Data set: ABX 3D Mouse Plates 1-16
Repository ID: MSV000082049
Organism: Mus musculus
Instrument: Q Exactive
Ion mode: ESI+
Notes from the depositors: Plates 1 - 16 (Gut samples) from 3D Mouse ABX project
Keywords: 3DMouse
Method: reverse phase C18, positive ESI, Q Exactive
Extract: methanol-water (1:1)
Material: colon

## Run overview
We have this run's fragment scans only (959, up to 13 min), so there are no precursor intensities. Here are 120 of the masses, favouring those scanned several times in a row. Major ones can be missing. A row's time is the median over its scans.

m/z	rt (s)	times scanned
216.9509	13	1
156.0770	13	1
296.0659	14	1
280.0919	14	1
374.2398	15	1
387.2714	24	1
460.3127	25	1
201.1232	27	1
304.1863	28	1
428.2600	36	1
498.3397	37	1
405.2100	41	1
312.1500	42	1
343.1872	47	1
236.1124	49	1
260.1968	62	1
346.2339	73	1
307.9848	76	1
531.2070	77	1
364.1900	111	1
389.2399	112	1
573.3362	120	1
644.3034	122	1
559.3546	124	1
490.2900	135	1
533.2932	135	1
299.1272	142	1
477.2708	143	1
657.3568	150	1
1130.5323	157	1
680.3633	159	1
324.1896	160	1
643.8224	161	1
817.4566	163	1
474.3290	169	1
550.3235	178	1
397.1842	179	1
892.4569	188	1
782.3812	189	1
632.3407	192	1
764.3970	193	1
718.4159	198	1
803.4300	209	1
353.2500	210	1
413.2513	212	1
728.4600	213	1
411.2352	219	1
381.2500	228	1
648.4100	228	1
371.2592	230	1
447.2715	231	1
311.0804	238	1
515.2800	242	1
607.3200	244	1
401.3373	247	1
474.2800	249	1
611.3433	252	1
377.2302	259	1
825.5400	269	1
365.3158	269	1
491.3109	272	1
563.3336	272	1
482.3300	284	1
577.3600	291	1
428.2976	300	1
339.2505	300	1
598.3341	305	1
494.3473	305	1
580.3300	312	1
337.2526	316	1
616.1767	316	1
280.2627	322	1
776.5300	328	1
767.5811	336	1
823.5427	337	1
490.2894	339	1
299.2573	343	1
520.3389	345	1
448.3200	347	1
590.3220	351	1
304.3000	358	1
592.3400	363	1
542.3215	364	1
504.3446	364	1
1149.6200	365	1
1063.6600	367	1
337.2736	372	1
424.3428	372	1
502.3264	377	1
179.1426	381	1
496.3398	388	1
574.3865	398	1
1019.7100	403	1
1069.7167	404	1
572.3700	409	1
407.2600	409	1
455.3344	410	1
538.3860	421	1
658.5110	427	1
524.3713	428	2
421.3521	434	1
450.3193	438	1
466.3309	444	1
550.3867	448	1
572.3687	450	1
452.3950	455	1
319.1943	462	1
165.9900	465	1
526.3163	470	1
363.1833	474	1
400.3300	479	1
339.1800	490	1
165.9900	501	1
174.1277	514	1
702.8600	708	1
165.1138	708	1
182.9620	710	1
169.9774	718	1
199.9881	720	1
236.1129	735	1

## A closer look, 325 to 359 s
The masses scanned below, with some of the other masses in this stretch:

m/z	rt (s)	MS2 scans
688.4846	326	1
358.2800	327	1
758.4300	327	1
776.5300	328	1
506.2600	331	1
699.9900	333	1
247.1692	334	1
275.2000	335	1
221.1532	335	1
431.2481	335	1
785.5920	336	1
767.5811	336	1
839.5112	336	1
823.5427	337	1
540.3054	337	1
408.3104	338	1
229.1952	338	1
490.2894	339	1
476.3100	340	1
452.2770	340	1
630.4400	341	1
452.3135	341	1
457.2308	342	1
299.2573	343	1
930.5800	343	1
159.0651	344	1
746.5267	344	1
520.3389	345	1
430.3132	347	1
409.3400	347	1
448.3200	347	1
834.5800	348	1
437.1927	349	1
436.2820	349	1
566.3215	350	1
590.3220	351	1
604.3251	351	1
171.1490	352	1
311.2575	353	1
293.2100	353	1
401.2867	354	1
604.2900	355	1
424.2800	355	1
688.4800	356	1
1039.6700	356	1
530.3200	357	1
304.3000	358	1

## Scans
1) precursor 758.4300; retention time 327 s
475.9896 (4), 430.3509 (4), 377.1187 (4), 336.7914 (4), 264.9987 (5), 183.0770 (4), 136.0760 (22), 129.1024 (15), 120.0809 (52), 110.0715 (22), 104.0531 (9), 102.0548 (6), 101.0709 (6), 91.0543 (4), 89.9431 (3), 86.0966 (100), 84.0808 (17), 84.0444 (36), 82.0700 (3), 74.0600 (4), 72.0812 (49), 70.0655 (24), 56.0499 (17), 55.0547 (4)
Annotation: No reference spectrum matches. No formula scored well. Low-mass fragments fit 136.0760 C8H10NO+, 129.1024 C6H13N2O+, 120.0809 C8H10N+, 110.0715 C5H8N3+, 102.0548 C4H8NO2+, 101.0709 C4H9N2O+, 86.0966 C5H12N+, 84.0808 C5H10N+, 84.0444 C4H6NO+, 72.0812 C4H10N+, 70.0655 C4H8N+, 56.0499 C3H6N+.

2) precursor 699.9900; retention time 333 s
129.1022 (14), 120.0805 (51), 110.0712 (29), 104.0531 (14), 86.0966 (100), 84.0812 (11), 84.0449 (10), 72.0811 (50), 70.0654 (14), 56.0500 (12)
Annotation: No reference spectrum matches. No formula scored well. Low-mass fragments fit 129.1022 C6H13N2O+, 120.0805 C8H10N+, 110.0712 C5H8N3+, 86.0966 C5H12N+, 84.0812 C5H10N+, 84.0449 C4H6NO+, 72.0811 C4H10N+, 70.0654 C4H8N+, 56.0500 C3H6N+.

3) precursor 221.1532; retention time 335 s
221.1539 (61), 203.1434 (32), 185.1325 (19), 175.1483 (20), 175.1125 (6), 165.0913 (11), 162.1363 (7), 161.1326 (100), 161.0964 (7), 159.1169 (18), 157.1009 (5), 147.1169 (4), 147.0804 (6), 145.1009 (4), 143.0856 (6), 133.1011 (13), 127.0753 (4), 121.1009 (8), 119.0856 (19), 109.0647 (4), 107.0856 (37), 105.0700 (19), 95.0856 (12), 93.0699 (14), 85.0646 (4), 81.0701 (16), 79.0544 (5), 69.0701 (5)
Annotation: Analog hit: Walleminone | C=C1CC(O)C(O)C(C)C(=O)CC2C1CC2(C)C | [M+H-H2O]+ | delta -14.0157 | -CH2. 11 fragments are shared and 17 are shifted. Ion formula C14H21O2+. The link is tentative.
Peaks: m/z 69.0701 C5H9+; m/z 79.0544 C6H7+; m/z 81.0701 C6H9+; m/z 93.0699 C7H9+; m/z 95.0856 C7H11+; m/z 105.0700 C8H9+; m/z 107.0856 C8H11+; m/z 109.0647 C7H9O+; m/z 119.0856 C9H11+; m/z 121.1009 C9H13+; m/z 127.0753 C7H11O2+ loss of C7H10; m/z 133.1011 C10H13+ loss of C4H8O2; m/z 143.0856 C11H11+; m/z 145.1009 C11H13+ loss of C3H8O2; m/z 147.0804 C10H11O+ loss of C4H10O; m/z 147.1169 C11H15+ loss of C3H6O2; m/z 157.1009 C12H13+; m/z 159.1169 C12H15+ loss of C2H6O2; m/z 161.0964 C11H13O+ loss of C3H8O; m/z 161.1326 C12H17+ loss of C2H4O2; m/z 165.0913 C10H13O2+ loss of C4H8; m/z 175.1125 C12H15O+ loss of C2H6O; m/z 175.1483 C13H19+ loss of CH2O2; m/z 185.1325 C14H17+ loss of 2 H2O; m/z 203.1434 C14H19O+ loss of H2O; m/z 221.1539 C14H21O2+ precursor

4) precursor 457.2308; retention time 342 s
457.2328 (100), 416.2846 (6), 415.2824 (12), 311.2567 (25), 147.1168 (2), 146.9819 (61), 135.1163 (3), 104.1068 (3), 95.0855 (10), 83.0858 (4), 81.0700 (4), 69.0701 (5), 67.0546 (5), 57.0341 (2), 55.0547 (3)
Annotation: Tentative composition C21H39NaO7P+. Another ion of the same compound would help confirm this. (p = 0.75).
Peaks: m/z 55.0547 C4H7+; m/z 67.0546 C5H7+; m/z 69.0701 C5H9+; m/z 81.0700 C6H9+; m/z 83.0858 C6H11+; m/z 95.0855 C7H11+; m/z 135.1163 C10H15+; m/z 146.9819 C2H5NaO4P+; m/z 311.2567 C17H36NaO3+; m/z 457.2328 C21H39NaO7P+ precursor

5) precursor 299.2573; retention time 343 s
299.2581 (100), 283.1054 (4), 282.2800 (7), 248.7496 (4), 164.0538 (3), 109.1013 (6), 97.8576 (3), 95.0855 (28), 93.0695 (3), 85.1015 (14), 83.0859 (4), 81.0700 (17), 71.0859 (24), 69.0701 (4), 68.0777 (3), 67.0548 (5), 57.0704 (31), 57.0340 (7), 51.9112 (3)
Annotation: Tentatively the lipid MG 15:0 (C18H36O4, [M+H-H2O]+). (p = 0.50).
Peaks: m/z 57.0340 C3H5O+; m/z 57.0704 C4H9+; m/z 67.0548 C5H7+; m/z 69.0701 C5H9+; m/z 71.0859 C5H11+; m/z 81.0700 C6H9+; m/z 83.0859 C6H11+; m/z 85.1015 C6H13+; m/z 93.0695 C7H9+; m/z 95.0855 C7H11+; m/z 109.1013 C8H13+; m/z 299.2581 C18H35O3+ precursor

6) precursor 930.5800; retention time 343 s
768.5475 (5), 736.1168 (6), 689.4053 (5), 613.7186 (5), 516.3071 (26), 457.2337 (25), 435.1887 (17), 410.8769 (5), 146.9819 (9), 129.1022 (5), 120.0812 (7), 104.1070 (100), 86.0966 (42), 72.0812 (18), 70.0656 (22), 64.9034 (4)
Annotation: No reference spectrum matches. No formula scored well. Low-mass fragments fit 129.1022 C6H13N2O+, 120.0812 C8H10N+, 104.1070 C5H14NO+, 86.0966 C5H12N+, 72.0812 C4H10N+, 70.0656 C4H8N+.

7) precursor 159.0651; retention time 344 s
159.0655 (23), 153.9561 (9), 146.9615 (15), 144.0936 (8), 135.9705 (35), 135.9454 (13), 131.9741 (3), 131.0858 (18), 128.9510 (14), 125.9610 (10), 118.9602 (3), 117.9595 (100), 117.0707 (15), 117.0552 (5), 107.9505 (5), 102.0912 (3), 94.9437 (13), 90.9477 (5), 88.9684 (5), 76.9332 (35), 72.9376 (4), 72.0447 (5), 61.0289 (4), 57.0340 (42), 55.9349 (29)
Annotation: Ion C7H11O4+, likely [M+H]+ of C7H10O4; structure open.

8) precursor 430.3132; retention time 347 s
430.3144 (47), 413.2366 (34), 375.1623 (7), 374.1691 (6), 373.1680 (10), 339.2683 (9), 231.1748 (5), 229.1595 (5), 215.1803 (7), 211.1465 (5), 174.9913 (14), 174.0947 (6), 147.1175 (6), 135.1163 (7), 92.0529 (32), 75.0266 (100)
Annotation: Ion C27H44NOS+, likely [M+H-2H2O]+ of C27H47NO3S; structure open. A better scan would help confirm this. (p = 0.74).
Peaks: m/z 75.0266 C3H7S+; m/z 92.0529 C3H10NS+; m/z 135.1163 C10H15+; m/z 147.1175 C11H15+; m/z 174.0947 C8H16NOS+; m/z 215.1803 C16H23+; m/z 229.1595 C16H21O+; m/z 231.1748 C16H23O+; m/z 339.2683 C24H35O+ loss of C3H9NS; m/z 430.3144 C27H44NOS+ precursor
Possible structures for C27H47NO3S [M+H-2H2O]+ (probability): CSCCNC(=O)CCC(C)C1CCC2C3C(O)CC4CC(O)CCC4(C)C3CCC12C, p=0.17; CSCCNC(=O)CCC(C)C1CCC2C3CC(O)C4CC(O)CCC4(C)C3CCC12C (in silico), p=0.08; CSCCNC(=O)CCC(C)C1CCC2C3CCC4CC(O)CCC4(C)C3CC(O)C12C, p=0.03; other, p=0.72

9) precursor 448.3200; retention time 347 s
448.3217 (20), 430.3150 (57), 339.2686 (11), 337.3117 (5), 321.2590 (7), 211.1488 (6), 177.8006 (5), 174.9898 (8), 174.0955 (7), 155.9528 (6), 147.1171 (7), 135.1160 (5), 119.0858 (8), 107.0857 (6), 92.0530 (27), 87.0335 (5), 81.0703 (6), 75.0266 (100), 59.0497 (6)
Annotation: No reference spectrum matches. No formula scored well. Low-mass fragments fit 147.1171 C11H15+, 119.0858 C9H11+, 107.0857 C8H11+, 81.0703 C6H9+, 59.0497 C3H7O+.

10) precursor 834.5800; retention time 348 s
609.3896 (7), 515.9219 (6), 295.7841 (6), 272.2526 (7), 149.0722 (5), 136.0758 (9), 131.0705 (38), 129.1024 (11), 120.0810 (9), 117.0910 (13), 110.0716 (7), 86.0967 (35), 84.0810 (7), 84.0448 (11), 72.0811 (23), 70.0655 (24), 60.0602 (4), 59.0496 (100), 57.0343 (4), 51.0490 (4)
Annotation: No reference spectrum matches. No formula scored well. Low-mass fragments fit 136.0758 C8H10NO+, 131.0705 C6H11O3+, 129.1024 C6H13N2O+, 120.0810 C8H10N+, 117.0910 C6H13O2+, 110.0716 C5H8N3+, 86.0967 C5H12N+, 84.0810 C5H10N+, 84.0448 C4H6NO+, 72.0811 C4H10N+, 70.0655 C4H8N+, 59.0496 C3H7O+.

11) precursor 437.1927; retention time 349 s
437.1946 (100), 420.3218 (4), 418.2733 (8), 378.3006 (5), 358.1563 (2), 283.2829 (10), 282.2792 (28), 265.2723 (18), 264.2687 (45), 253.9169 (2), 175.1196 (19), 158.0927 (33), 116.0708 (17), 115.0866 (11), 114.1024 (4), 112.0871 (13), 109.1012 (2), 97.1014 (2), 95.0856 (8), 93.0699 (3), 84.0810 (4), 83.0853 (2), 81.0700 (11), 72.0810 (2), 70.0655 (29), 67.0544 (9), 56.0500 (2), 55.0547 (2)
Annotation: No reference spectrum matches. No formula scored well. Low-mass fragments fit 158.0927 C6H12N3O2+, 116.0708 C5H10NO2+, 115.0866 C5H11N2O+, 114.1024 C5H12N3+, 112.0871 C5H10N3+, 109.1012 C8H13+, 95.0856 C7H11+, 93.0699 C7H9+, 84.0810 C5H10N+, 81.0700 C6H9+, 72.0810 C4H10N+, 70.0655 C4H8N+, 67.0544 C5H7+.

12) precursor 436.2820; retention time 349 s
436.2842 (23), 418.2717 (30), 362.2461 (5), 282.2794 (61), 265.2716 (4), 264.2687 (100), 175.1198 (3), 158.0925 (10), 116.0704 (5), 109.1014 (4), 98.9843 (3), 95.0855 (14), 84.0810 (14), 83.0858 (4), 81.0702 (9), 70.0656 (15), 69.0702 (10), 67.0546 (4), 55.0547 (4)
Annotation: Tentatively the lipid LPE O-16:2 (C21H42NO6P, [M+H]+). (p = 0.69).
Peaks: m/z 69.0702 C5H9+; m/z 70.0656 C4H8N+; m/z 81.0702 C6H9+; m/z 83.0858 C6H11+; m/z 84.0810 C5H10N+; m/z 95.0855 C7H11+; m/z 109.1014 C8H13+; m/z 116.0704 C5H10NO2+; m/z 264.2687 C18H34N+; m/z 282.2794 C18H36NO+; m/z 362.2461 C18H37NO4P+ loss of C3H6O2; m/z 418.2717 C21H41NO5P+ loss of H2O; m/z 436.2842 C21H43NO6P+ precursor

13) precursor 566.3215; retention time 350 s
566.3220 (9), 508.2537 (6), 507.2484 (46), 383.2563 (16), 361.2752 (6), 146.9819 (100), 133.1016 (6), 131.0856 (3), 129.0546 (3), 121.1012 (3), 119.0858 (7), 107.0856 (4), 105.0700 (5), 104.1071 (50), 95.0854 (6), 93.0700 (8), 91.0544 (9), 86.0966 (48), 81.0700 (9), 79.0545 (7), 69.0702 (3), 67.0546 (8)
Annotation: Ion C28H50NNaO7P+, likely [M+Na]+ of C28H50NO7P; structure open. (p = 0.98). Class: Glycerophospholipids.
Peaks: m/z 67.0546 C5H7+; m/z 79.0545 C6H7+; m/z 81.0700 C6H9+; m/z 86.0966 C5H12N+; m/z 91.0544 C7H7+; m/z 93.0700 C7H9+; m/z 95.0854 C7H11+; m/z 104.1071 C5H14NO+; m/z 105.0700 C8H9+; m/z 107.0856 C8H11+; m/z 119.0858 C9H11+; m/z 133.1016 C10H13+; m/z 146.9819 C2H5NaO4P+; m/z 361.2752 C23H37O3+; m/z 507.2484 C25H41NaO7P+ loss of C3H9N; m/z 566.3220 C28H50NNaO7P+ precursor

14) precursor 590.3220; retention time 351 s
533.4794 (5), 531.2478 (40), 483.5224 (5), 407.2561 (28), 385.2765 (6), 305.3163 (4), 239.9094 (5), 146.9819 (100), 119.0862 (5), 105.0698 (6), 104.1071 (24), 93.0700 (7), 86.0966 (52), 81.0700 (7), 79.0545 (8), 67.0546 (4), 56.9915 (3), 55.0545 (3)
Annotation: Tentatively the lipid LPC 22:6 (C30H50NO7P, [M+Na]+). (p = 0.59).
Peaks: m/z 79.0545 C6H7+; m/z 81.0700 C6H9+; m/z 86.0966 C5H12N+; m/z 93.0700 C7H9+; m/z 104.1071 C5H14NO+; m/z 105.0698 C8H9+; m/z 119.0862 C9H11+; m/z 146.9819 C2H5NaO4P+; m/z 531.2478 C27H41NaO7P+ loss of C3H9N

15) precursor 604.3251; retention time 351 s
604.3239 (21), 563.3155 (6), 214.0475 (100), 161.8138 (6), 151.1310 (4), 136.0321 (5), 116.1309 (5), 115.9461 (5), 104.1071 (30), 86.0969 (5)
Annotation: Ion C34H47NNaO7+, likely [M+Na]+ of C34H47NO7; structure open. A better scan would help confirm this. (p = 0.77).
Peaks: m/z 86.0969 C5H12N+; m/z 104.1071 C5H14NO+; m/z 214.0475 C10H9NNaO3+; m/z 604.3239 C34H47NNaO7+ precursor
Possible structures for C34H47NO7 [M+Na]+ (probability): CC(CCC(=O)O)C1CCC2C3C(O)CC4CC(OC(=O)CC5C(=O)Nc6ccccc65)CCC4(C)C3CC(O)C12C (in silico), p=0.12; other, p=0.88

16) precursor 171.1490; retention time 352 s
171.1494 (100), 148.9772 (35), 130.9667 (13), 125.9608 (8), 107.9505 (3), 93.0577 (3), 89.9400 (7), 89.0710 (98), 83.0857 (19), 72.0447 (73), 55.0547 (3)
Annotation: [M+H]+ of C9H18N2O; best candidate, uncertain: 3-Cyclohexyl-1,1-dimethylurea, CN(C)C(=O)NC1CCCCC1. (p = 0.58).
Peaks: m/z 72.0447 C3H6NO+ loss of C6H13N; m/z 83.0857 C6H11+ loss of C3H8N2O; m/z 89.0710 C3H9N2O+ loss of C6H10; m/z 171.1494 C9H19N2O+ precursor
Possible structures for C9H18N2O [M+H]+ (probability): 3-Cyclohexyl-1,1-dimethylurea, CN(C)C(=O)NC1CCCCC1, p=0.58; other, p=0.42

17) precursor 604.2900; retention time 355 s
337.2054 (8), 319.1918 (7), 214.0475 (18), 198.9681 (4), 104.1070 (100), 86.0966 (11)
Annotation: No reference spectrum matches. No formula scored well. Low-mass fragments fit 104.1070 C5H14NO+, 86.0966 C5H12N+.

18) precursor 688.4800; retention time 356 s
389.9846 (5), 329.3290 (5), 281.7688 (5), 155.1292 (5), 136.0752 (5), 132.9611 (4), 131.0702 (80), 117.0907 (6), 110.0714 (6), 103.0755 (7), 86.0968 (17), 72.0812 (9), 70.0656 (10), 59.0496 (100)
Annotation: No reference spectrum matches. Formula candidates: C40H66NO8+ 0.30. Low-mass fragments fit 131.0702 C6H11O3+, 110.0714 C5H8N3+, 103.0755 C5H11O2+, 86.0968 C5H12N+, 72.0812 C4H10N+, 70.0656 C4H8N+, 59.0496 C3H7O+.

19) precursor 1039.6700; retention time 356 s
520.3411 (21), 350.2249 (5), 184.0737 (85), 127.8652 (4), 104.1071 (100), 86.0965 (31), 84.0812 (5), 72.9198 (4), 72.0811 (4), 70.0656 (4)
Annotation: Tentative composition C52H101N2O14P2+. (p = 0.84). Class: Glycerophospholipids.
Peaks: m/z 84.0812 C5H10N+; m/z 86.0965 C5H12N+; m/z 104.1071 C5H14NO+; m/z 184.0737 C5H15NO4P+

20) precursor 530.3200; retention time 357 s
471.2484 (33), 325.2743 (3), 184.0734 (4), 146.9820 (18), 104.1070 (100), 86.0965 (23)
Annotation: Tentatively the lipid LPC 17:1 (C25H50NO7P, [M+Na]+). (p = 0.66).
Peaks: m/z 86.0965 C5H12N+; m/z 104.1070 C5H14NO+; m/z 146.9820 C2H5NaO4P+; m/z 471.2484 C22H41NaO7P+ loss of C3H9N

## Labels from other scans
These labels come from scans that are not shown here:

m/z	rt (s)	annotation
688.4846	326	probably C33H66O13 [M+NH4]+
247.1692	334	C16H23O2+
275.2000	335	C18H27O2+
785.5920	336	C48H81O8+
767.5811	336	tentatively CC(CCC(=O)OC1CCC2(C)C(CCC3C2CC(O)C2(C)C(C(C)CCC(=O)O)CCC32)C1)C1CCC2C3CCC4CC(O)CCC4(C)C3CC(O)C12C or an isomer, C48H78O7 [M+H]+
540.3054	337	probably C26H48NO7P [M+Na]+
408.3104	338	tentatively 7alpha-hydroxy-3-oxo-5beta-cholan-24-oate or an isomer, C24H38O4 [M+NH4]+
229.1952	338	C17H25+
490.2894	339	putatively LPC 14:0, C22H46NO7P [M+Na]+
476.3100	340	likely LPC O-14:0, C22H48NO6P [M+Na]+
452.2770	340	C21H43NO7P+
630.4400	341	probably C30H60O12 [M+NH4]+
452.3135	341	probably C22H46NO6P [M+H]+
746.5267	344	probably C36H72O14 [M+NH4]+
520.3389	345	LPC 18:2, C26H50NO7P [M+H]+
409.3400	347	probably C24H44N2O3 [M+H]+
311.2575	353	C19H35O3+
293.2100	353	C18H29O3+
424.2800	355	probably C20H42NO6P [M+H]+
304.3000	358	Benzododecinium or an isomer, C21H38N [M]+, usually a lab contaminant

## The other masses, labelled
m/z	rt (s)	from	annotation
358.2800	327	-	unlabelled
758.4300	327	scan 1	unlabelled
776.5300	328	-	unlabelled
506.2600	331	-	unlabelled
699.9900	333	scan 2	unlabelled
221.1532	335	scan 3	C14H21O2+
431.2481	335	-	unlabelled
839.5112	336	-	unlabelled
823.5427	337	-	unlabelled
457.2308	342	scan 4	tentatively C21H39NaO7P+
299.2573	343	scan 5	tentatively MG 15:0, C18H36O4 [M+H-H2O]+
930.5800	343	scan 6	unlabelled
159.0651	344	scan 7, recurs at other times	probably C7H10O4 [M+H]+ (perhaps background, or a peak's tail)
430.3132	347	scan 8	probably C27H47NO3S [M+H-2H2O]+
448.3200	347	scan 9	unlabelled
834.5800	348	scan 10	unlabelled
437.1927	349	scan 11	unlabelled
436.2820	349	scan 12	tentatively LPE O-16:2, C21H42NO6P [M+H]+
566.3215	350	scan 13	probably C28H50NO7P [M+Na]+
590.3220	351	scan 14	tentatively LPC 22:6, C30H50NO7P [M+Na]+
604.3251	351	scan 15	probably C34H47NO7 [M+Na]+
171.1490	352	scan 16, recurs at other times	tentatively 3-Cyclohexyl-1,1-dimethylurea, C9H18N2O [M+H]+ (perhaps background, or a peak's tail)
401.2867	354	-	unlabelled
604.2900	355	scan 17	unlabelled
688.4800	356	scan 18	unlabelled
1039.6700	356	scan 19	tentatively C52H101N2O14P2+
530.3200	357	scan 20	tentatively LPC 17:1, C25H50NO7P [M+Na]+, often an added standard